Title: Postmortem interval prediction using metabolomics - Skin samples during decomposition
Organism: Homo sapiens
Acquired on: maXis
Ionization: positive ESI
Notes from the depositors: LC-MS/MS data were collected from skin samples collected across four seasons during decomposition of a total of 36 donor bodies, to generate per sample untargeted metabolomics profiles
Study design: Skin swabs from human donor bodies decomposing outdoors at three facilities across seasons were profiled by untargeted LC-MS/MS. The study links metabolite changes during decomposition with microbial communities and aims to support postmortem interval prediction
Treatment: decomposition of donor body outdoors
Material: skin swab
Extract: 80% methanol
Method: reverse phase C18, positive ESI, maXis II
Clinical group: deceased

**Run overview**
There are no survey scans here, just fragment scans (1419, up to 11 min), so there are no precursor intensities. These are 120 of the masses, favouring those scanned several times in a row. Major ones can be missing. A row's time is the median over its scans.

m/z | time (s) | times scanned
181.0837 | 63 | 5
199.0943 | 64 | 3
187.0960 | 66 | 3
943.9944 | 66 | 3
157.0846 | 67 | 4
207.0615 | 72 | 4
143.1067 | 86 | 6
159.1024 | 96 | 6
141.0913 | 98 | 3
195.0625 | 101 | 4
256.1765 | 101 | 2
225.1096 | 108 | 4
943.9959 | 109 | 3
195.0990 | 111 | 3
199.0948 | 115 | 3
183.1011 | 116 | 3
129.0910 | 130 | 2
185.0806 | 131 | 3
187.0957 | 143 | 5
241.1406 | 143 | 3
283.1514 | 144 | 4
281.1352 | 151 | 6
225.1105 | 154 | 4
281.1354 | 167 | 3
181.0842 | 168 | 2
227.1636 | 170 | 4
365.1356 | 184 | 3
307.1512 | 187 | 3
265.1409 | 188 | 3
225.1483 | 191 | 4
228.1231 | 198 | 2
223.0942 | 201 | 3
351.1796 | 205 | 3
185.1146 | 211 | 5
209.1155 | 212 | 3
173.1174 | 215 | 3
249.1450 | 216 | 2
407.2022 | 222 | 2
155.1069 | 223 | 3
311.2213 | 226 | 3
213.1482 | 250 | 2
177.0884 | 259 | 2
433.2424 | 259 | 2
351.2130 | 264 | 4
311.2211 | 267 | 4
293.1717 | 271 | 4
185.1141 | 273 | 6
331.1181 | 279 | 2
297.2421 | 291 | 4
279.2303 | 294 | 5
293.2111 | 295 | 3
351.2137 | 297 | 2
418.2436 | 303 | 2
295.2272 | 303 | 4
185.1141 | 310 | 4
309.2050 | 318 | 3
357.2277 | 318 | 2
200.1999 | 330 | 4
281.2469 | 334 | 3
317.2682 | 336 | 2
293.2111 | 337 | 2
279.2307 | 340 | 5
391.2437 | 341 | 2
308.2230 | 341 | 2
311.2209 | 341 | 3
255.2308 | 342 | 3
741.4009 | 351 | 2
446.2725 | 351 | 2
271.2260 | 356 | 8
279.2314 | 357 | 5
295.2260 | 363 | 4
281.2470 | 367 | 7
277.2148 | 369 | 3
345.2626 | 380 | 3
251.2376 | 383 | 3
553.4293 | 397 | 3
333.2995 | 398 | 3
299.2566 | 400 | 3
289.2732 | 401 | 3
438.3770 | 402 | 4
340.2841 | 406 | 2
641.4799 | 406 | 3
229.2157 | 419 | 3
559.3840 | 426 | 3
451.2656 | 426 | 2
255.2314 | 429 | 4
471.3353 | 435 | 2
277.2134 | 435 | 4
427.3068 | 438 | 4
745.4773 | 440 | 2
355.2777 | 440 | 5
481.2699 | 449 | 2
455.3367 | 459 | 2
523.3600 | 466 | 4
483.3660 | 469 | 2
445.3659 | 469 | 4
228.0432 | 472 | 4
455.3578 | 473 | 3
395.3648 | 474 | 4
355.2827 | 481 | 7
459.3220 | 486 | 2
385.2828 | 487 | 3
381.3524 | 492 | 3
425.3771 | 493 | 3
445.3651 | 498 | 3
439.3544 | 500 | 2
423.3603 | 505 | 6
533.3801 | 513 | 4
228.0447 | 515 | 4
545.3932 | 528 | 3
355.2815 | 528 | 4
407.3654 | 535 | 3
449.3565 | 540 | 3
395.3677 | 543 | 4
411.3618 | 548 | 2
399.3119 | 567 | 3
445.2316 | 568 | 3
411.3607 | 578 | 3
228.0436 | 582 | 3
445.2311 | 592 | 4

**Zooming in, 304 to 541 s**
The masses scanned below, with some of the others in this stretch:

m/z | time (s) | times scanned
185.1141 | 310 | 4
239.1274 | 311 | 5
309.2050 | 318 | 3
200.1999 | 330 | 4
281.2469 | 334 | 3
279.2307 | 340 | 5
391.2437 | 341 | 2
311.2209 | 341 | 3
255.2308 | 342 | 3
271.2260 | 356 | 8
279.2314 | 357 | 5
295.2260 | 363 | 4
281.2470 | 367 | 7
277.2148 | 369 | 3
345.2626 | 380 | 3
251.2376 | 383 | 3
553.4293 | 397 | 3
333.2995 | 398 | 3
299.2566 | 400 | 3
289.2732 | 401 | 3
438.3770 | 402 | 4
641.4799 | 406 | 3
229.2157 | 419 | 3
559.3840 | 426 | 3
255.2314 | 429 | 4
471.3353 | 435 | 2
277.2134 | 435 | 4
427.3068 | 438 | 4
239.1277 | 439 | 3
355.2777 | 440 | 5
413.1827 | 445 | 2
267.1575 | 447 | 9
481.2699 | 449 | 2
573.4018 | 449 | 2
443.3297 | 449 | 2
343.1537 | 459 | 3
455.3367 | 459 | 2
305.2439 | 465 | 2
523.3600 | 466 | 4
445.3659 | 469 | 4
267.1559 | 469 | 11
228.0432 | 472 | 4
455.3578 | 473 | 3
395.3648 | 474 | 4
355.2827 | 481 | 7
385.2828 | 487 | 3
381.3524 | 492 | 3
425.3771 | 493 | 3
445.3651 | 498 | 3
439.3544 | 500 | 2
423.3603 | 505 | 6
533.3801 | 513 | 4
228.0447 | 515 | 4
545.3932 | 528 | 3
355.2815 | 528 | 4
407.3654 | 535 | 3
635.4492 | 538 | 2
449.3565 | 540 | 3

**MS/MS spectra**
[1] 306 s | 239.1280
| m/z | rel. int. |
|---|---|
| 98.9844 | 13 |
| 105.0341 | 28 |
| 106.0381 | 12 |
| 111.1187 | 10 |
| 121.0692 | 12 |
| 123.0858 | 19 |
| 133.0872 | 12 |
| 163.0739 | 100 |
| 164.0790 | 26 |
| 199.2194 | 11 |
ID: Ion C13H19O4+, likely [M+H]+ of C13H18O4; structure open. A better scan would help confirm this. Confidence 0.91.
Peak assignments: 105.0341: C7H5O+; 133.0872: C6H13O3+; 163.0739: C10H11O2+ (loss of C3H8O2)
Ranked candidates for C13H18O4 [M+H]+: 1-(2-hydroxypropoxy)propan-2-yl benzoate, CC(O)COCC(C)OC(=O)c1ccccc1 17%; 1-(1-hydroxypropan-2-yloxy)propan-2-yl benzoate, CC(CO)OCC(C)OC(=O)c1ccccc1 8%; 2-(2-hydroxypropoxy)propyl benzoate, CC(O)COC(C)COC(=O)c1ccccc1 8%; 3-(3-hydroxypropoxy)propyl benzoate, O=C(OCCCOCCCO)c1ccccc1 5%; 2-(1-hydroxypropan-2-yloxy)propyl benzoate, CC(CO)OC(C)COC(=O)c1ccccc1 4%; other 58%

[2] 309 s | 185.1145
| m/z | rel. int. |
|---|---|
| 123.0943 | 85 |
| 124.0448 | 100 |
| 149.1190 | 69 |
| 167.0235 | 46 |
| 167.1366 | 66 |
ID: Best ion formula, uncertain: C10H17O3+. A better scan would help confirm this.

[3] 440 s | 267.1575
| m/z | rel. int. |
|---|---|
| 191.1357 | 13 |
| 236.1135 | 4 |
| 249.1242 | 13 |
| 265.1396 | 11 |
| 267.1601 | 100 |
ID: Best ion formula, uncertain: C15H23O4+. A better scan would help confirm this.

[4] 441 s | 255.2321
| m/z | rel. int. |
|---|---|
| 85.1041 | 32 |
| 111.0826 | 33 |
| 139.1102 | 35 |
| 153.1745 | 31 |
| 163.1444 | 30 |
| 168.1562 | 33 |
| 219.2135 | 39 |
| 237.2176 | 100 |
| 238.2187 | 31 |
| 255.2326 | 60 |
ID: The ion is C16H31O2+. Some main peaks are unassigned, so the spectrum may be mixed.

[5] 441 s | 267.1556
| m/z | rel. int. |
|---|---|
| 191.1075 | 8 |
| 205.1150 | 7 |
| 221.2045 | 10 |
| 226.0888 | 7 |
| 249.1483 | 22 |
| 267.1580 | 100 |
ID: The ion is C15H23O4+. A better scan would help confirm this. Confidence 0.90.
Peak assignments: 191.1075: C12H15O2+ (loss of C3H8O2); 249.1483: C15H21O3+ (loss of H2O); 267.1580: C15H23O4+ precursor

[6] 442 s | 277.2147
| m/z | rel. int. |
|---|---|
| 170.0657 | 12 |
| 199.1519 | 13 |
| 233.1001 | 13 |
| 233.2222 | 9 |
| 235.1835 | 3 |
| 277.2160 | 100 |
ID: Best ion formula, uncertain: C18H29O2+. A better scan would help confirm this.

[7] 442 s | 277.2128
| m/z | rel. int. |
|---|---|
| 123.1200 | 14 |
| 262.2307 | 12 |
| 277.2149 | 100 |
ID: Best ion formula, uncertain: C18H29O2+. A better scan would help confirm this.

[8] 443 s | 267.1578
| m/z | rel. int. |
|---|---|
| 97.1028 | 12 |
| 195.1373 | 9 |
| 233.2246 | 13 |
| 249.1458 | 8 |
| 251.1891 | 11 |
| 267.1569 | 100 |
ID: Best ion formula, uncertain: C15H23O4+. A better scan would help confirm this.

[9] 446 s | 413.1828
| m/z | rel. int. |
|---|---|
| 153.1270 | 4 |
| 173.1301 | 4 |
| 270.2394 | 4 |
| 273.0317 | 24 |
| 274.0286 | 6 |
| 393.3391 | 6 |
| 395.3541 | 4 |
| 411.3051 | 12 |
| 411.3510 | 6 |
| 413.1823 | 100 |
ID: Best ion formula, uncertain: C22H31NaO4P+. A better scan would help confirm this.

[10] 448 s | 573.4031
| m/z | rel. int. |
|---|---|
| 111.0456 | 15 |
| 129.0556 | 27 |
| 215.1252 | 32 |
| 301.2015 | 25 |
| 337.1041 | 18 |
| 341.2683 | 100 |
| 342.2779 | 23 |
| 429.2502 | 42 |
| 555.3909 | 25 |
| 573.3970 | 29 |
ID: Ion C31H57O9+, likely [M+H]+ of C31H56O9; structure open. A better scan would help confirm this. Confidence 0.73.
Peak assignments: 111.0456: C6H7O2+; 129.0556: C6H9O3+; 301.2015: C16H29O5+; 341.2683: C20H37O4+; 429.2502: C22H37O8+; 555.3909: C31H55O8+ (loss of H2O); 573.3970: C31H57O9+ precursor

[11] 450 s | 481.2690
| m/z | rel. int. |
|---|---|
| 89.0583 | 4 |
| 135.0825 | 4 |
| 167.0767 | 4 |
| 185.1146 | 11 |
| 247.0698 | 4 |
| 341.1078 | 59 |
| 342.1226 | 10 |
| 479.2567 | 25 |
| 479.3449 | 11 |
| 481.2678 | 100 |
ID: Small ions: 89.0583 C4H9O2+. No formula scored well. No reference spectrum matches.

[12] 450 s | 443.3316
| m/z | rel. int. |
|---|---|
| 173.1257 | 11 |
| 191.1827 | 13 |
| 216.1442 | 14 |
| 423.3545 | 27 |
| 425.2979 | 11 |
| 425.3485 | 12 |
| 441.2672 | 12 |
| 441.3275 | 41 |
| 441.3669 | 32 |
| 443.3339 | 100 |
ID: No formula scored well. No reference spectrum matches.

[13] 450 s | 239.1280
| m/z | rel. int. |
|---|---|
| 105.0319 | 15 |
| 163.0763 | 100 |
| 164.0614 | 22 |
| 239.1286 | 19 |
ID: Ion C13H19O4+, likely [M+H]+ of C13H18O4; structure open. A better scan would help confirm this. Confidence 0.89.
Peak assignments: 105.0319: C7H5O+; 163.0763: C10H11O2+ (loss of C3H8O2); 239.1286: C13H19O4+ precursor

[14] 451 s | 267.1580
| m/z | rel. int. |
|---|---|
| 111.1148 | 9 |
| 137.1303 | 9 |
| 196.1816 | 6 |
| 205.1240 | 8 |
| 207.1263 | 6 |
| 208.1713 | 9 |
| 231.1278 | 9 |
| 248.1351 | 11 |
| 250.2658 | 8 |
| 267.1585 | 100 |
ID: Best ion formula, uncertain: C15H23O4+. A better scan would help confirm this.

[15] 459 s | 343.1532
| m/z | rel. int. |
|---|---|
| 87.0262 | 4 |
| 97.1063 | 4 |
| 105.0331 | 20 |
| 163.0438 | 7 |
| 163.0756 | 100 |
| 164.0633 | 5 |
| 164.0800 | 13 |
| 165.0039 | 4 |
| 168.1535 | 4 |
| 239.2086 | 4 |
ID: Tentatively Di(propylene glycol) dibenzoate, CC(COCC(C)OC(=O)c1ccccc1)OC(=O)c1ccccc1 (C20H22O5, [M+H]+). A better scan would help confirm this. Confidence 0.59.
Peak assignments: 105.0331: C7H5O+; 163.0756: C10H11O2+
Ranked candidates for C20H22O5 [M+H]+: Di(propylene glycol) dibenzoate, CC(COCC(C)OC(=O)c1ccccc1)OC(=O)c1ccccc1 59%; 2-(2-benzoyloxypropoxy)propyl benzoate, CC(COC(=O)c1ccccc1)OCC(C)OC(=O)c1ccccc1 7%; 3-(3-benzoyloxypropoxy)propyl benzoate, O=C(OCCCOCCCOC(=O)c1ccccc1)c1ccccc1 7%; other 27%

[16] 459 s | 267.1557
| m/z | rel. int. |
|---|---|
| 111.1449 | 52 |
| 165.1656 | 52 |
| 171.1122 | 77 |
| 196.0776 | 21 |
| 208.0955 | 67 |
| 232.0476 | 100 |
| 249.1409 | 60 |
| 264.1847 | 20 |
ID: Best ion formula, uncertain: C15H23O4+. A better scan would help confirm this.

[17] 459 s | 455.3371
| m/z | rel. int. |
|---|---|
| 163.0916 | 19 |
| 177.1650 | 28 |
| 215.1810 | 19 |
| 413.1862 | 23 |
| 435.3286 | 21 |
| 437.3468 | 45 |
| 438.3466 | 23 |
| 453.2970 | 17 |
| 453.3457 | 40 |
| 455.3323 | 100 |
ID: Best ion formula, uncertain: C24H48NaO6+. Another ion of the same compound would help confirm this. Some main peaks are unassigned, so the spectrum may be mixed.

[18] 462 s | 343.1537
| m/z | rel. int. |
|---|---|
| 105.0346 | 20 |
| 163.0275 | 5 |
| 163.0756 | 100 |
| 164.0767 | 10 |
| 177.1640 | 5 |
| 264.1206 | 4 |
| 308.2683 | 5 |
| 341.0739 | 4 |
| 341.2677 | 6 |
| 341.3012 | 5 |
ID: Tentatively Di(propylene glycol) dibenzoate, CC(COCC(C)OC(=O)c1ccccc1)OC(=O)c1ccccc1 (C20H22O5, [M+H]+). A better scan would help confirm this. Confidence 0.59.
Peak assignments: 105.0346: C7H5O+; 163.0756: C10H11O2+
Ranked candidates for C20H22O5 [M+H]+: Di(propylene glycol) dibenzoate, CC(COCC(C)OC(=O)c1ccccc1)OC(=O)c1ccccc1 59%; 2-(2-benzoyloxypropoxy)propyl benzoate, CC(COC(=O)c1ccccc1)OCC(C)OC(=O)c1ccccc1 8%; 3-(3-benzoyloxypropoxy)propyl benzoate, O=C(OCCCOCCCOC(=O)c1ccccc1)c1ccccc1 5%; other 28%

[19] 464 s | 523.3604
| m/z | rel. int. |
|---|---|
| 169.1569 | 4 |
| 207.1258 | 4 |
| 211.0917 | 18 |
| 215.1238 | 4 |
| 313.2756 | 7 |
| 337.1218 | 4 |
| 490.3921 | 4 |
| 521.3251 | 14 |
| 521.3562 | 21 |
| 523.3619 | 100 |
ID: The ion is C28H52NaO7+. Another ion of the same compound would help confirm this.

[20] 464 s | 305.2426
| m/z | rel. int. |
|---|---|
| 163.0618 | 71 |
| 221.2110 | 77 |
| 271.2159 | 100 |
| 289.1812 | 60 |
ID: The ion is C18H34NaO2+. Another ion of the same compound would help confirm this.

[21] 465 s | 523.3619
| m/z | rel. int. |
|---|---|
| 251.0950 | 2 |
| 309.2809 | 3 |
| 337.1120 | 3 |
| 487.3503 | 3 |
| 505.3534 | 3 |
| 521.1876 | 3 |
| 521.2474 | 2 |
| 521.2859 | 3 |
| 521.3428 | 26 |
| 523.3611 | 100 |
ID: The ion is C28H52NaO7+. Another ion of the same compound would help confirm this.

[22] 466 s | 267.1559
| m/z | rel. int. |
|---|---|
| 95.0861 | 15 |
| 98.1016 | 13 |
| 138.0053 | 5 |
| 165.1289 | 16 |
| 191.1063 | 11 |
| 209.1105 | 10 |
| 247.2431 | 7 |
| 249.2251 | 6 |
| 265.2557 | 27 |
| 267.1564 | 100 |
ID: Best ion formula, uncertain: C15H23O4+. A better scan would help confirm this.

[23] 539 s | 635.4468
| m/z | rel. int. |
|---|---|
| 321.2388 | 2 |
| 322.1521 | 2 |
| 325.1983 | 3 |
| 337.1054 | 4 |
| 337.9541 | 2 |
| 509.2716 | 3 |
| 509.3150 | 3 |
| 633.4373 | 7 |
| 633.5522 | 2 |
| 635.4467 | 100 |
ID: Best ion formula, uncertain: C35H64NaO8+. Another ion of the same compound would help confirm this.

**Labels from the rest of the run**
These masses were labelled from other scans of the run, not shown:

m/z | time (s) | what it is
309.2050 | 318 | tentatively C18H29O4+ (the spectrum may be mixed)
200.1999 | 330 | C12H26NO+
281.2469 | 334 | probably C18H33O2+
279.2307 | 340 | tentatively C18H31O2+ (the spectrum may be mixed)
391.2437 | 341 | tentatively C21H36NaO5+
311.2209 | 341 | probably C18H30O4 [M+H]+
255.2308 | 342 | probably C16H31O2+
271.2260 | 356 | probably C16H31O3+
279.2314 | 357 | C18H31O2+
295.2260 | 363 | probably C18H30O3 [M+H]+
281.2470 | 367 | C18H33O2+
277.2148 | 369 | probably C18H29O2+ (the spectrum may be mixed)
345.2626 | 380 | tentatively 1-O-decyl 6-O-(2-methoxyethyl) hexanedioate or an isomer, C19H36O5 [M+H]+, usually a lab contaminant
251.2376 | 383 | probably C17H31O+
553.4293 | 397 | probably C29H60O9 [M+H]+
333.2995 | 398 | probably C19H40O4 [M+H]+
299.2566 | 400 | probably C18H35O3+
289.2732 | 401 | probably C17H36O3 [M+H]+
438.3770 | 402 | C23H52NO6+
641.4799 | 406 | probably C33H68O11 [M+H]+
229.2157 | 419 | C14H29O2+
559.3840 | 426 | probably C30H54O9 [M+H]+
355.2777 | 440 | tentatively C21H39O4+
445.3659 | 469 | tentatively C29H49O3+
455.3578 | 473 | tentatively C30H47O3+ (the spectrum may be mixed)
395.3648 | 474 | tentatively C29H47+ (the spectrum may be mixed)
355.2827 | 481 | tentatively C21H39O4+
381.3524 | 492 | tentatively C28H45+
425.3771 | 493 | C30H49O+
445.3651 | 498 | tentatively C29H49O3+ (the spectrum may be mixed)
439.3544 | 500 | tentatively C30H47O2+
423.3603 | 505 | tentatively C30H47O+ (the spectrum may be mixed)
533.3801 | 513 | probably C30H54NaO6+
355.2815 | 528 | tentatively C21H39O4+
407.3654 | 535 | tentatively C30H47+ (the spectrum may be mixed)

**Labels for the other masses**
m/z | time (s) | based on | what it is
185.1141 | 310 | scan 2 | tentatively C10H17O3+
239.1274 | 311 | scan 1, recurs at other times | probably C13H18O4 [M+H]+ (perhaps background, or a peak's tail)
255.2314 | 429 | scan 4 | probably C16H31O2+ (the spectrum may be mixed)
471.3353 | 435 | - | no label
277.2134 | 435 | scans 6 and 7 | tentatively C18H29O2+
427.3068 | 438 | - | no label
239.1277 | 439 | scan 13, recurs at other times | probably C13H18O4 [M+H]+ (perhaps background, or a peak's tail)
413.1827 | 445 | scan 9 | tentatively C22H31NaO4P+
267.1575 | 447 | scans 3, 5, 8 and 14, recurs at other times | tentatively C15H23O4+ (perhaps background, or a peak's tail)
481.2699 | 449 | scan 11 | no label
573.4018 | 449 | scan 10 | probably C31H56O9 [M+H]+
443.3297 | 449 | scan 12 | no label
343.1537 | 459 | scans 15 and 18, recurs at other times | tentatively Di(propylene glycol) dibenzoate, C20H22O5 [M+H]+, usually a lab contaminant (perhaps background, or a peak's tail)
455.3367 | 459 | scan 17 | tentatively C24H48NaO6+ (the spectrum may be mixed)
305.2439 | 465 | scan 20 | probably C18H34NaO2+
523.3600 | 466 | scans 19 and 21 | probably C28H52NaO7+
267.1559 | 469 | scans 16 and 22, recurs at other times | tentatively C15H23O4+ (perhaps background, or a peak's tail)
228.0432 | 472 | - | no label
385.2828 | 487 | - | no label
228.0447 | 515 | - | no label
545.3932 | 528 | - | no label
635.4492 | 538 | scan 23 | tentatively C35H64NaO8+
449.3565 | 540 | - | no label